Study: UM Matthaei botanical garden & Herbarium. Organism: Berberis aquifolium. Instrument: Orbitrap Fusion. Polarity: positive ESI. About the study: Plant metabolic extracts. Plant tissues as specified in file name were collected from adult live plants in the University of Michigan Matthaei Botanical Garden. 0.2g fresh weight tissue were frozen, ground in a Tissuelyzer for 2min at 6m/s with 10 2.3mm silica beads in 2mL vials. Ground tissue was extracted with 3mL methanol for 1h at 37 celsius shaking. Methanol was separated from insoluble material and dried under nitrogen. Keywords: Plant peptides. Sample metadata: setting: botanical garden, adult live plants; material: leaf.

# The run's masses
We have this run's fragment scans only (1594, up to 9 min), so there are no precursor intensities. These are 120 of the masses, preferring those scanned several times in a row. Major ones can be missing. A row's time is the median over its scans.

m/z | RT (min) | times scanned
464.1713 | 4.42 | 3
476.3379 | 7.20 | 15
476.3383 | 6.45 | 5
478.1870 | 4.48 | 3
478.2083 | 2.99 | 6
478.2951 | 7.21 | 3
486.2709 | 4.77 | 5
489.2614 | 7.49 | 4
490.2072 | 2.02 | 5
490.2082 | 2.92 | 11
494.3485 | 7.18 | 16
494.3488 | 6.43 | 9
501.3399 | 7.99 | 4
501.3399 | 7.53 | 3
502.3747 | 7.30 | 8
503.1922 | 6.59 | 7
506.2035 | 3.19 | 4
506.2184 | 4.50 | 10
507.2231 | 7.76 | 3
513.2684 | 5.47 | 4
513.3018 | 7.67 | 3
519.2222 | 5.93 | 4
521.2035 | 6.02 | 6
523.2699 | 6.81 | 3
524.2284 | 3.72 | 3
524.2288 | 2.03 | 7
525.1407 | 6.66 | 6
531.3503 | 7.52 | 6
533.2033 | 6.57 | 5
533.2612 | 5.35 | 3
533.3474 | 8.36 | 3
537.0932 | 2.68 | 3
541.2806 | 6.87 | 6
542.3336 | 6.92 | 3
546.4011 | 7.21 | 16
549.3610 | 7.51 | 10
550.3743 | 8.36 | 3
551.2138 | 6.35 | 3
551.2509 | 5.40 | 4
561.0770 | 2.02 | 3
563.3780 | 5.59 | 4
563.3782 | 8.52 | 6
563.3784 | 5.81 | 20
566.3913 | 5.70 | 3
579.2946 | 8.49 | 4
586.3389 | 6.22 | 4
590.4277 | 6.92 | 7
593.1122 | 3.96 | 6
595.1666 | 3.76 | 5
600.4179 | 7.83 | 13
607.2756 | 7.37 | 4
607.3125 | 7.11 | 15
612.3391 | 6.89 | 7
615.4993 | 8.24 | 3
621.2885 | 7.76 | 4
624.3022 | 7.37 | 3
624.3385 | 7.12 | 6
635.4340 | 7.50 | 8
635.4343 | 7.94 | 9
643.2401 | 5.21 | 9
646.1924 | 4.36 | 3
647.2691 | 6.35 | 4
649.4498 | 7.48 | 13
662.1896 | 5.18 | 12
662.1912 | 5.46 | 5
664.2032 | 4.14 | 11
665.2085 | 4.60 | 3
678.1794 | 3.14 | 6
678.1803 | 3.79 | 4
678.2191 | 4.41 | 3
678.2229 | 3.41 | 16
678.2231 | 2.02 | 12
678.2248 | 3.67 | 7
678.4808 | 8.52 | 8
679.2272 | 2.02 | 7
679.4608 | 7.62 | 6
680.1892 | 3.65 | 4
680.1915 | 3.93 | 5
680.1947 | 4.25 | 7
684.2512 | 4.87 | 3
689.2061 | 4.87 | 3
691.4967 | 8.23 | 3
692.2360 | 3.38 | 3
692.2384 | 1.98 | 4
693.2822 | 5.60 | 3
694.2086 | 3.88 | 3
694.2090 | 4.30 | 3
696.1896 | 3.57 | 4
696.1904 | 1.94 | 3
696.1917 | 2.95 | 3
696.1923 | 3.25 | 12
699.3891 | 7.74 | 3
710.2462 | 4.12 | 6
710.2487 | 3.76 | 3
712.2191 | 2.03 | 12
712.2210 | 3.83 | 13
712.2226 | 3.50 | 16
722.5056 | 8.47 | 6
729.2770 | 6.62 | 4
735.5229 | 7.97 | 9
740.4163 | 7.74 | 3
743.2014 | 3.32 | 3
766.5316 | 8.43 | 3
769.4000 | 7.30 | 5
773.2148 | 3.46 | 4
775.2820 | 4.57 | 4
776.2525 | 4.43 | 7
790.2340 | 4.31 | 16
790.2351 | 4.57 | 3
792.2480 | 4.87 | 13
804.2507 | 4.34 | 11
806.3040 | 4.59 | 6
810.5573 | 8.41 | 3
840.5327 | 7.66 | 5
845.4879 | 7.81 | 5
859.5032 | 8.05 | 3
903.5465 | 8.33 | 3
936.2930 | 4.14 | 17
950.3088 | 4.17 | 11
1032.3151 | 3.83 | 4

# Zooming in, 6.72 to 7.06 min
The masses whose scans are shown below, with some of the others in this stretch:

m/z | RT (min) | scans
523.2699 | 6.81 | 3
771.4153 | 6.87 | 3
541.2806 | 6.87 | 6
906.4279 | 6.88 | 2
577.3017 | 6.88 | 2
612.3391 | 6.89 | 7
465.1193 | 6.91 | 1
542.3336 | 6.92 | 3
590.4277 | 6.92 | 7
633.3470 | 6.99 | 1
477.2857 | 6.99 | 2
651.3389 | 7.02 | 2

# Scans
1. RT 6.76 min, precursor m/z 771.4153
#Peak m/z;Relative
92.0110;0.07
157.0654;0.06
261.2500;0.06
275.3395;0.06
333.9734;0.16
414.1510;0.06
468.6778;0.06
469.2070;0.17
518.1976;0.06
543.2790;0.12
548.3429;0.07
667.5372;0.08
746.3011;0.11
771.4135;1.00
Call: Tentative composition C37H64NaO15+. A better scan would help confirm this.

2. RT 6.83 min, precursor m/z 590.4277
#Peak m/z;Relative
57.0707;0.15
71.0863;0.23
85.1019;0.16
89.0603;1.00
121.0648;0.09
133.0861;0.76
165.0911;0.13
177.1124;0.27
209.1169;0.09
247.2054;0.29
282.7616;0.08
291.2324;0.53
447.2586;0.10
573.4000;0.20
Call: Tentatively CCCCCCCCCc1ccc(OCCOCCOCCOCCOCCOCCOCCOCCO)cc1 or a related isomer (C31H56O9, [M+NH4]+). Estimated probability 0.52. Likely class: Phenol ethers.
Peak assignments: m/z 57.0707 C4H9+ | m/z 71.0863 C5H11+ | m/z 85.1019 C6H13+ | m/z 121.0648 C8H9O+ | m/z 165.0911 C10H13O2+ | m/z 209.1169 C12H17O3+ | m/z 247.2054 C17H27O+ | m/z 291.2324 C19H31O2+ | m/z 447.2586 C22H39O9+ | m/z 573.4000 C31H57O9+ (NH3 lost)
Ranked candidates for C31H56O9 [M+NH4]+: CCCCCCCCCc1ccc(OCCOCCOCCOCCOCCOCCOCCOCCO)cc1 (0.42) | CCCCCCC(C)(C)c1ccc(OCCOCCOCCOCCOCCOCCOCCOCCO)cc1 (0.07) | CCC(C)CCC(CC)c1ccc(OCCOCCOCCOCCOCCOCCOCCOCCO)cc1 (0.03) | not listed (0.48)

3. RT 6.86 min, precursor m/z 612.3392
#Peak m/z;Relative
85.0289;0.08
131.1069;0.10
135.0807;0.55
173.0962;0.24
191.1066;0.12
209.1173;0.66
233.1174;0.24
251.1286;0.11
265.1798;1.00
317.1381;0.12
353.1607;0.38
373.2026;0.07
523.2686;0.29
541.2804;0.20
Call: Tentative formulas, best first: C31H50NO11+ 0.50. The first would be C31H46O11 as [M+NH4]+. If C31H50NO11+: peaks explained: 541.2804 C31H41O8+, 523.2686 C31H39O7+, 373.2026 C22H29O5+, 353.1607 C18H25O7+, 317.1381 C18H21O5+, 265.1798 C16H25O3+, 251.1286 C14H19O4+, 233.1174 C14H17O3+, 209.1173 C12H17O3+, 191.1066 C12H15O2+, 173.0962 C12H13O+, 135.0807 C9H11O+, 131.1069 C7H15O2+, 85.0289 C4H5O2+.

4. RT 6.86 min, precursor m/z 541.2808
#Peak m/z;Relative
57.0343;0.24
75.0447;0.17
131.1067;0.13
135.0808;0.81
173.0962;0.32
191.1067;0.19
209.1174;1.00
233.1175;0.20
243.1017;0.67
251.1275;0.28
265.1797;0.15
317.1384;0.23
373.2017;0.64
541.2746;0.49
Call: Ion C31H41O8+, likely [M+H]+ of C31H40O8; structure open. Estimated probability 0.76. Likely class: Benzene and substituted derivatives.
Peak assignments: m/z 57.0343 C3H5O+ | m/z 75.0447 C3H7O2+ | m/z 131.1067 C7H15O2+ | m/z 135.0808 C9H11O+ | m/z 173.0962 C12H13O+ | m/z 191.1067 C12H15O2+ | m/z 209.1174 C12H17O3+ | m/z 233.1175 C14H17O3+ | m/z 243.1017 C15H15O3+ | m/z 251.1275 C14H19O4+ | m/z 265.1797 C16H25O3+ | m/z 317.1384 C18H21O5+ | m/z 373.2017 C22H29O5+ | m/z 541.2746 C31H41O8+ precursor

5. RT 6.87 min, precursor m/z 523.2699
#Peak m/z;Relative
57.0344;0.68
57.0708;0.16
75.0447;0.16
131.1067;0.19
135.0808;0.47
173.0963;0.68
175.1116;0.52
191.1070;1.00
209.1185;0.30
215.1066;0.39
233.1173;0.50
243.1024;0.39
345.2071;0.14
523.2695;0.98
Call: Elutes with scan 4, and together they fit one molecule, C31H40O8, as [M+H]+ there and [M+H-H2O]+ here. That would make the ion C31H39O7+.
Peak assignments: m/z 57.0344 C3H5O+ | m/z 57.0708 C4H9+ | m/z 75.0447 C3H7O2+ | m/z 131.1067 C7H15O2+ | m/z 135.0808 C9H11O+ | m/z 173.0963 C12H13O+ | m/z 175.1116 C12H15O+ | m/z 191.1070 C12H15O2+ | m/z 209.1185 C12H17O3+ | m/z 215.1066 C14H15O2+ | m/z 233.1173 C14H17O3+ | m/z 243.1024 C15H15O3+ | m/z 345.2071 C21H29O4+ | m/z 523.2695 C31H39O7+ precursor

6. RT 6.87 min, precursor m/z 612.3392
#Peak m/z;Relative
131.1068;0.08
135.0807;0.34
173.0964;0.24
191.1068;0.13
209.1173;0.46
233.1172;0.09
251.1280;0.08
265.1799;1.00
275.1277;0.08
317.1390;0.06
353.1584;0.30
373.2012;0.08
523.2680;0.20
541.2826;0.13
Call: By mass alone: 135.0807 C9H11O+. Tentative formulas, best first: C31H50NO11+ 0.40.

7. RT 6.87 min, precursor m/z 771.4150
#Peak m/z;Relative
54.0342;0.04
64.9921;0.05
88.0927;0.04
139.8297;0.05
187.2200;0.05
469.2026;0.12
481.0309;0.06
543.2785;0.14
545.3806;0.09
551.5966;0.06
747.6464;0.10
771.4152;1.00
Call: Tentative composition C37H64NaO15+. A better scan would help confirm this.

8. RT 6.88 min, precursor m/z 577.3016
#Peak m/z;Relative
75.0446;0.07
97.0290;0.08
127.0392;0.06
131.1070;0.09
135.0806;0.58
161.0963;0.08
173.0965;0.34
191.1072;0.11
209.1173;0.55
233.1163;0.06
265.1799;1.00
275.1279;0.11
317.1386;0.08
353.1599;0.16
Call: Tentative formulas, best first: C31H45O10+ 0.79. The first would be C31H44O10 as [M+H]+. If C31H45O10+: peaks explained: 353.1599 C18H25O7+, 317.1386 C18H21O5+, 275.1279 C16H19O4+, 265.1799 C16H25O3+, 209.1173 C12H17O3+, 191.1072 C12H15O2+, 173.0965 C12H13O+, 161.0963 C11H13O+, 135.0806 C9H11O+, 131.1070 C7H15O2+, 127.0392 C6H7O3+, 97.0290 C5H5O2+, 75.0446 C3H7O2+.

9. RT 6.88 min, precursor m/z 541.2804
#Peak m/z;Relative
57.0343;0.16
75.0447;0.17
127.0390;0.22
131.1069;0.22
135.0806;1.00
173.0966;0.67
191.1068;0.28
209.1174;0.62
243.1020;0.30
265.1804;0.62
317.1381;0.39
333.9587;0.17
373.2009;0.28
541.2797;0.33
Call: Ion C31H41O8+, likely [M+H]+ of C31H40O8; structure open. Estimated probability 0.76. Likely class: Benzene and substituted derivatives.
Peak assignments: m/z 57.0343 C3H5O+ | m/z 75.0447 C3H7O2+ | m/z 127.0390 C6H7O3+ | m/z 131.1069 C7H15O2+ | m/z 135.0806 C9H11O+ | m/z 173.0966 C12H13O+ | m/z 191.1068 C12H15O2+ | m/z 209.1174 C12H17O3+ | m/z 243.1020 C15H15O3+ | m/z 265.1804 C16H25O3+ | m/z 317.1381 C18H21O5+ | m/z 373.2009 C22H29O5+ | m/z 541.2797 C31H41O8+ precursor

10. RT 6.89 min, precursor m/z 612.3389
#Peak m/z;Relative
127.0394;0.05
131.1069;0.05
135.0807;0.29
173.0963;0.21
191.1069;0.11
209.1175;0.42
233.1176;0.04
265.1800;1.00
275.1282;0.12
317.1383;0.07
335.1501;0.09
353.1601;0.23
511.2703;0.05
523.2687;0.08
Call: Tentative formulas, best first: C31H50NO11+ 0.56. The first would be C31H46O11 as [M+NH4]+. If C31H50NO11+: assigned ions: 523.2687 C31H39O7+, 511.2703 C30H39O7+, 353.1601 C18H25O7+, 335.1501 C18H23O6+, 317.1383 C18H21O5+, 275.1282 C16H19O4+, 265.1800 C16H25O3+, 233.1176 C14H17O3+, 209.1175 C12H17O3+, 191.1069 C12H15O2+, 173.0963 C12H13O+, 135.0807 C9H11O+, 131.1069 C7H15O2+, 127.0394 C6H7O3+.

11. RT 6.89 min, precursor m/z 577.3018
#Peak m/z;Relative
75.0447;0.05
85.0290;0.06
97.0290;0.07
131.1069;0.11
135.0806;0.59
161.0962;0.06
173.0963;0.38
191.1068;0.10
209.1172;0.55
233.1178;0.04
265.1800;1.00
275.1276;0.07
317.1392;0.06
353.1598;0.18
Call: Tentative formulas, best first: C31H45O10+ 0.74. The first would be C31H44O10 as [M+H]+. If C31H45O10+: fragment formulas: 353.1598 C18H25O7+, 317.1392 C18H21O5+, 275.1276 C16H19O4+, 265.1800 C16H25O3+, 233.1178 C14H17O3+, 209.1172 C12H17O3+, 191.1068 C12H15O2+, 173.0963 C12H13O+, 161.0962 C11H13O+, 135.0806 C9H11O+, 131.1069 C7H15O2+, 97.0290 C5H5O2+, 85.0290 C4H5O2+, 75.0447 C3H7O2+.

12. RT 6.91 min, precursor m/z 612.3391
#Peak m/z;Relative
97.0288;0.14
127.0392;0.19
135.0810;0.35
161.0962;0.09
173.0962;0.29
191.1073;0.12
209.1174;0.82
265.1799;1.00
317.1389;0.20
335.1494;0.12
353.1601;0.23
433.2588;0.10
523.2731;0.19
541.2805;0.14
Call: Tentative formulas, best first: C31H50NO11+ 0.54. The first would be C31H46O11 as [M+NH4]+. If C31H50NO11+: fragment formulas: 541.2805 C31H41O8+, 433.2588 C25H37O6+, 353.1601 C18H25O7+, 335.1494 C18H23O6+, 317.1389 C18H21O5+, 265.1799 C16H25O3+, 209.1174 C12H17O3+, 191.1073 C12H15O2+, 173.0962 C12H13O+, 161.0962 C11H13O+, 135.0810 C9H11O+, 127.0392 C6H7O3+, 97.0288 C5H5O2+.

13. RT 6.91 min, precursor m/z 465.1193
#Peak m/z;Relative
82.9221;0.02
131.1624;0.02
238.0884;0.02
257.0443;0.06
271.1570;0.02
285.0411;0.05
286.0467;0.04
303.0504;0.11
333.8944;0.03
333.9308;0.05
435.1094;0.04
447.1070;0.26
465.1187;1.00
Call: Precursor loses CH2O to 435.1094.

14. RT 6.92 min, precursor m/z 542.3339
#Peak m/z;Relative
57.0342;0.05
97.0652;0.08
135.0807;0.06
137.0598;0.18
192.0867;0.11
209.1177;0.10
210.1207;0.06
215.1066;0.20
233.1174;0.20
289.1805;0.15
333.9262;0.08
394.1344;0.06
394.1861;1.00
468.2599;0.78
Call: By mass alone: 135.0807 C9H11O+, 97.0652 C6H9O+, 57.0342 C3H5O+.

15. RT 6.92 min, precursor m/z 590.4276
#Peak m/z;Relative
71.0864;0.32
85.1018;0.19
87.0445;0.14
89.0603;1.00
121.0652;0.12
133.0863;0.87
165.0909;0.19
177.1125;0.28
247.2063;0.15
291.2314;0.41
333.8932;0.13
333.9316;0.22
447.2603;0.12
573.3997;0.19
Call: Tentatively CCCCCCCCCc1ccc(OCCOCCOCCOCCOCCOCCOCCOCCO)cc1 or a related isomer (C31H56O9, [M+NH4]+). Estimated probability 0.52. Likely class: Phenol ethers.
Peak assignments: m/z 71.0864 C5H11+ | m/z 85.1018 C6H13+ | m/z 87.0445 C4H7O2+ | m/z 121.0652 C8H9O+ | m/z 165.0909 C10H13O2+ | m/z 247.2063 C17H27O+ | m/z 291.2314 C19H31O2+ | m/z 447.2603 C22H39O9+ | m/z 573.3997 C31H57O9+ (NH3 lost)
Ranked candidates for C31H56O9 [M+NH4]+: CCCCCCCCCc1ccc(OCCOCCOCCOCCOCCOCCOCCOCCO)cc1 (0.42) | CCCCCCC(C)(C)c1ccc(OCCOCCOCCOCCOCCOCCOCCOCCO)cc1 (0.07) | CCC(C)CCC(CC)c1ccc(OCCOCCOCCOCCOCCOCCOCCOCCO)cc1 (0.03) | not listed (0.48)

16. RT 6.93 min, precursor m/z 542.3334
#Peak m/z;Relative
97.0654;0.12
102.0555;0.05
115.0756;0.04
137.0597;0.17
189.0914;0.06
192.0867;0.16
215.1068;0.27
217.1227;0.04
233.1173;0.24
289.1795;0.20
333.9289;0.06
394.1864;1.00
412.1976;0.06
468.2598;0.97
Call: By mass alone: 102.0555 C4H8NO2+, 97.0654 C6H9O+.

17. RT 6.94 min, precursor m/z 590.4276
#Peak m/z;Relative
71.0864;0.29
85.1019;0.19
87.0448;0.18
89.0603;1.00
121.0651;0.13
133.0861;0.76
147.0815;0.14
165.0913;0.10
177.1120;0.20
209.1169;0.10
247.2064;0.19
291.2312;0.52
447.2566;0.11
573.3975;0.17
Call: Tentatively CCCCCCCCCc1ccc(OCCOCCOCCOCCOCCOCCOCCOCCO)cc1 or a related isomer (C31H56O9, [M+NH4]+). Estimated probability 0.53. Likely class: Phenol ethers.
Peak assignments: m/z 71.0864 C5H11+ | m/z 85.1019 C6H13+ | m/z 87.0448 C4H7O2+ | m/z 121.0651 C8H9O+ | m/z 147.0815 C10H11O+ | m/z 165.0913 C10H13O2+ | m/z 209.1169 C12H17O3+ | m/z 247.2064 C17H27O+ | m/z 291.2312 C19H31O2+
Ranked candidates for C31H56O9 [M+NH4]+: CCCCCCCCCc1ccc(OCCOCCOCCOCCOCCOCCOCCOCCO)cc1 (0.42) | CCCCCCC(C)(C)c1ccc(OCCOCCOCCOCCOCCOCCOCCOCCO)cc1 (0.07) | CCC(C)CCC(CC)c1ccc(OCCOCCOCCOCCOCCOCCOCCOCCO)cc1 (0.03) | not listed (0.48)

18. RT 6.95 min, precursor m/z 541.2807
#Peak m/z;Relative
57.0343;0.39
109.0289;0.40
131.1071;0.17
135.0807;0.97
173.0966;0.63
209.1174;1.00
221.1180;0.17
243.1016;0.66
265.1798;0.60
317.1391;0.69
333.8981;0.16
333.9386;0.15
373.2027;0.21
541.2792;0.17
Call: Ion C31H41O8+, likely [M+H]+ of C31H40O8; structure open. Estimated probability 0.76. Likely class: Benzene and substituted derivatives.
Peak assignments: m/z 57.0343 C3H5O+ | m/z 109.0289 C6H5O2+ | m/z 131.1071 C7H15O2+ | m/z 135.0807 C9H11O+ | m/z 173.0966 C12H13O+ | m/z 209.1174 C12H17O3+ | m/z 221.1180 C13H17O3+ | m/z 243.1016 C15H15O3+ | m/z 265.1798 C16H25O3+ | m/z 317.1391 C18H21O5+ | m/z 373.2027 C22H29O5+ | m/z 541.2792 C31H41O8+ precursor

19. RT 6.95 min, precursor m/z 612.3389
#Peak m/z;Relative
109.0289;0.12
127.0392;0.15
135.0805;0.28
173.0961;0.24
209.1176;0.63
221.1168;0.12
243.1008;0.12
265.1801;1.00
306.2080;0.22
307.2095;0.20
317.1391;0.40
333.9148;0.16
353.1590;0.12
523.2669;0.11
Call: Tentative formulas, best first: C31H50NO11+ 0.51. If C31H50NO11+: peaks explained: 353.1590 C18H25O7+, 317.1391 C18H21O5+, 306.2080 C18H28NO3+, 265.1801 C16H25O3+, 243.1008 C15H15O3+, 221.1168 C13H17O3+, 209.1176 C12H17O3+, 173.0961 C12H13O+, 135.0805 C9H11O+, 127.0392 C6H7O3+, 109.0289 C6H5O2+.

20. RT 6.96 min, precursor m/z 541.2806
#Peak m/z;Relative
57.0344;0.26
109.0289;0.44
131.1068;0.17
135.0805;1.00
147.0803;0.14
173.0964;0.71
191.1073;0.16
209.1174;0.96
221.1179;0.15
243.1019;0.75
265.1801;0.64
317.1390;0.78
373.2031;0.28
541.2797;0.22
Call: Ion C31H41O8+, likely [M+H]+ of C31H40O8; structure open. Estimated probability 0.77. Likely class: Benzene and substituted derivatives.
Peak assignments: m/z 57.0344 C3H5O+ | m/z 109.0289 C6H5O2+ | m/z 131.1068 C7H15O2+ | m/z 135.0805 C9H11O+ | m/z 147.0803 C10H11O+ | m/z 173.0964 C12H13O+ | m/z 191.1073 C12H15O2+ | m/z 209.1174 C12H17O3+ | m/z 221.1179 C13H17O3+ | m/z 243.1019 C15H15O3+ | m/z 265.1801 C16H25O3+ | m/z 317.1390 C18H21O5+ | m/z 373.2031 C22H29O5+ | m/z 541.2797 C31H41O8+ precursor

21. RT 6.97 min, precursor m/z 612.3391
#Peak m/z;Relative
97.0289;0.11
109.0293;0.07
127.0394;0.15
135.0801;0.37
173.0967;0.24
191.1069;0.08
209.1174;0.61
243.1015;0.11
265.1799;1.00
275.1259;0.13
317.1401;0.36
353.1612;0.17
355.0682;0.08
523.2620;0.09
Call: Tentative formulas, best first: C31H50NO11+ 0.51. If C31H50NO11+: fragment formulas: 355.0682 C15H15O10+, 353.1612 C18H25O7+, 317.1401 C18H21O5+, 265.1799 C16H25O3+, 243.1015 C15H15O3+, 209.1174 C12H17O3+, 191.1069 C12H15O2+, 173.0967 C12H13O+, 135.0801 C9H11O+, 127.0394 C6H7O3+, 109.0293 C6H5O2+, 97.0289 C5H5O2+.

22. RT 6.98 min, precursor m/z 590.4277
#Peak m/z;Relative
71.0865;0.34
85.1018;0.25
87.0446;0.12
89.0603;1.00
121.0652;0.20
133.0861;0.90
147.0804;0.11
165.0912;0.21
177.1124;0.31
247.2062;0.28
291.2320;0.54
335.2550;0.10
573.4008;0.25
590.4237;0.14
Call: Tentatively CCCCCCCCCc1ccc(OCCOCCOCCOCCOCCOCCOCCOCCO)cc1 or a related isomer (C31H56O9, [M+NH4]+). Estimated probability 0.53. Likely class: Phenol ethers.
Peak assignments: m/z 71.0865 C5H11+ | m/z 85.1018 C6H13+ | m/z 87.0446 C4H7O2+ | m/z 121.0652 C8H9O+ | m/z 147.0804 C10H11O+ | m/z 165.0912 C10H13O2+ | m/z 247.2062 C17H27O+ | m/z 291.2320 C19H31O2+ | m/z 573.4008 C31H57O9+ (NH3 lost) | m/z 590.4237 C31H60NO9+ precursor
Ranked candidates for C31H56O9 [M+NH4]+: CCCCCCCCCc1ccc(OCCOCCOCCOCCOCCOCCOCCOCCO)cc1 (0.42) | CCCCCCC(C)(C)c1ccc(OCCOCCOCCOCCOCCOCCOCCOCCO)cc1 (0.07) | CCC(C)CCC(CC)c1ccc(OCCOCCOCCOCCOCCOCCOCCOCCO)cc1 (0.03) | not listed (0.48)

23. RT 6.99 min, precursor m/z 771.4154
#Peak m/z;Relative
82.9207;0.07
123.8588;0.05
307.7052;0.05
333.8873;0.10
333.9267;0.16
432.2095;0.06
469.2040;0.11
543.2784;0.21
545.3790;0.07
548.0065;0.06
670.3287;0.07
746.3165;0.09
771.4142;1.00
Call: Tentative composition C37H64NaO15+. A better scan would help confirm this.

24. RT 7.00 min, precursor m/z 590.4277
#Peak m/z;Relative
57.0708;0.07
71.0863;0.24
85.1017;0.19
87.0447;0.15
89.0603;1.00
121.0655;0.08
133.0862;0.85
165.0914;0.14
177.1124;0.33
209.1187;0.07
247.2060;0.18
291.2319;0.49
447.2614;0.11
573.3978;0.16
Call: Tentatively CCCCCCCCCc1ccc(OCCOCCOCCOCCOCCOCCOCCOCCO)cc1 or a related isomer (C31H56O9, [M+NH4]+). Estimated probability 0.53. Likely class: Phenol ethers.
Peak assignments: m/z 57.0708 C4H9+ | m/z 71.0863 C5H11+ | m/z 85.1017 C6H13+ | m/z 87.0447 C4H7O2+ | m/z 121.0655 C8H9O+ | m/z 165.0914 C10H13O2+ | m/z 247.2060 C17H27O+ | m/z 291.2319 C19H31O2+ | m/z 447.2614 C22H39O9+ | m/z 573.3978 C31H57O9+ (NH3 lost)
Ranked candidates for C31H56O9 [M+NH4]+: CCCCCCCCCc1ccc(OCCOCCOCCOCCOCCOCCOCCOCCO)cc1 (0.42) | CCCCCCC(C)(C)c1ccc(OCCOCCOCCOCCOCCOCCOCCOCCO)cc1 (0.07) | CCC(C)CCC(CC)c1ccc(OCCOCCOCCOCCOCCOCCOCCOCCO)cc1 (0.03) | not listed (0.48)

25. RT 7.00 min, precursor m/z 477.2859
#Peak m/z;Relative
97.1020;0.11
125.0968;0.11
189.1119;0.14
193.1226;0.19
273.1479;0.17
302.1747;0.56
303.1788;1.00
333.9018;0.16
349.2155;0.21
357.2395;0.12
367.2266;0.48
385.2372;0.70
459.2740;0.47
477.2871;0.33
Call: Tentative composition C27H41O7+. A better scan would help confirm this. Estimated probability 0.87.
Peak assignments: m/z 97.1020 C7H13+ | m/z 125.0968 C8H13O+ | m/z 189.1119 C9H17O4+ | m/z 193.1226 C12H17O2+ | m/z 273.1479 C17H21O3+ | m/z 349.2155 C24H29O2+ | m/z 367.2266 C24H31O3+ | m/z 385.2372 C24H33O4+ (C3H8O3 lost) | m/z 459.2740 C27H39O6+ (H2O lost) | m/z 477.2871 C27H41O7+ precursor
Ranked candidates for C27H40O7 [M+H]+: COC1CC(OC2CCC3(C)C(=CCC4C3CCC3(C)C5C6COC5OC43O6)C2)OC(C)C1O (0.14) | not listed (0.86)

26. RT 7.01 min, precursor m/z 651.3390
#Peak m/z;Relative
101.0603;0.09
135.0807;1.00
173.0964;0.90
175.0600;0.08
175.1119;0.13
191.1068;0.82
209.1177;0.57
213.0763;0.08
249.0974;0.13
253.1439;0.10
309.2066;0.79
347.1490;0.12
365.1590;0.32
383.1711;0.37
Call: Ion C34H51O12+, likely [M+H]+ of C34H50O12; structure open. Estimated probability 0.87. Likely class: Benzene and substituted derivatives.
Peak assignments: m/z 101.0603 C5H9O2+ | m/z 135.0807 C9H11O+ | m/z 173.0964 C12H13O+ | m/z 175.0600 C7H11O5+ | m/z 175.1119 C12H15O+ | m/z 191.1068 C12H15O2+ | m/z 209.1177 C12H17O3+ | m/z 213.0763 C10H13O5+ | m/z 249.0974 C10H17O7+ | m/z 253.1439 C14H21O4+ | m/z 309.2066 C18H29O4+ | m/z 347.1490 C19H23O6+ | m/z 365.1590 C19H25O7+ | m/z 383.1711 C19H27O8+

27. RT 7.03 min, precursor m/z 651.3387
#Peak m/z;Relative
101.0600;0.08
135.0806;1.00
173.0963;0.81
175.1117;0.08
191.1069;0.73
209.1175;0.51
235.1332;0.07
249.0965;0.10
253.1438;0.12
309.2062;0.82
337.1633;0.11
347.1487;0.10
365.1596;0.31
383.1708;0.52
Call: Ion C34H51O12+, likely [M+H]+ of C34H50O12; structure open. Estimated probability 0.87. Likely class: Benzene and substituted derivatives.
Peak assignments: m/z 101.0600 C5H9O2+ | m/z 135.0806 C9H11O+ | m/z 173.0963 C12H13O+ | m/z 175.1117 C12H15O+ | m/z 191.1069 C12H15O2+ | m/z 209.1175 C12H17O3+ | m/z 235.1332 C14H19O3+ | m/z 249.0965 C10H17O7+ | m/z 253.1438 C14H21O4+ | m/z 309.2062 C18H29O4+ | m/z 347.1487 C19H23O6+ | m/z 365.1596 C19H25O7+ | m/z 383.1708 C19H27O8+

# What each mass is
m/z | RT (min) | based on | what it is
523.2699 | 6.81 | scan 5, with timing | probably [M+H-H2O]+ of the molecule that gives 541.2806 (C31H40O8)
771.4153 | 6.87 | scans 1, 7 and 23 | tentatively C37H64NaO15+
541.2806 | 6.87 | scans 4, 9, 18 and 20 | probably C31H40O8 [M+H]+
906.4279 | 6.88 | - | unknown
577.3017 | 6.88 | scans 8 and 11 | unknown
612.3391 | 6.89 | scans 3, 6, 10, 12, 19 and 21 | unknown
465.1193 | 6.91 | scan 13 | unknown
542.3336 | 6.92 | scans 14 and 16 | unknown
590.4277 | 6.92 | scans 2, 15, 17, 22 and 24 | tentatively CCCCCCCCCc1ccc(OCCOCCOCCOCCOCCOCCOCCOCCO)cc1 or an isomer, C31H56O9 [M+NH4]+, usually a lab contaminant
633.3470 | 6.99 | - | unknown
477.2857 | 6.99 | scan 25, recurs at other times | tentatively C27H41O7+ (perhaps background, or a peak's tail)
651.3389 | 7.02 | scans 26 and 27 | probably C34H50O12 [M+H]+

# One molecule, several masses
- At 6.87 min, 2 masses probably come from one molecule, C31H40O8: 541.2806 [M+H]+ and 523.2699 [M+H-H2O]+.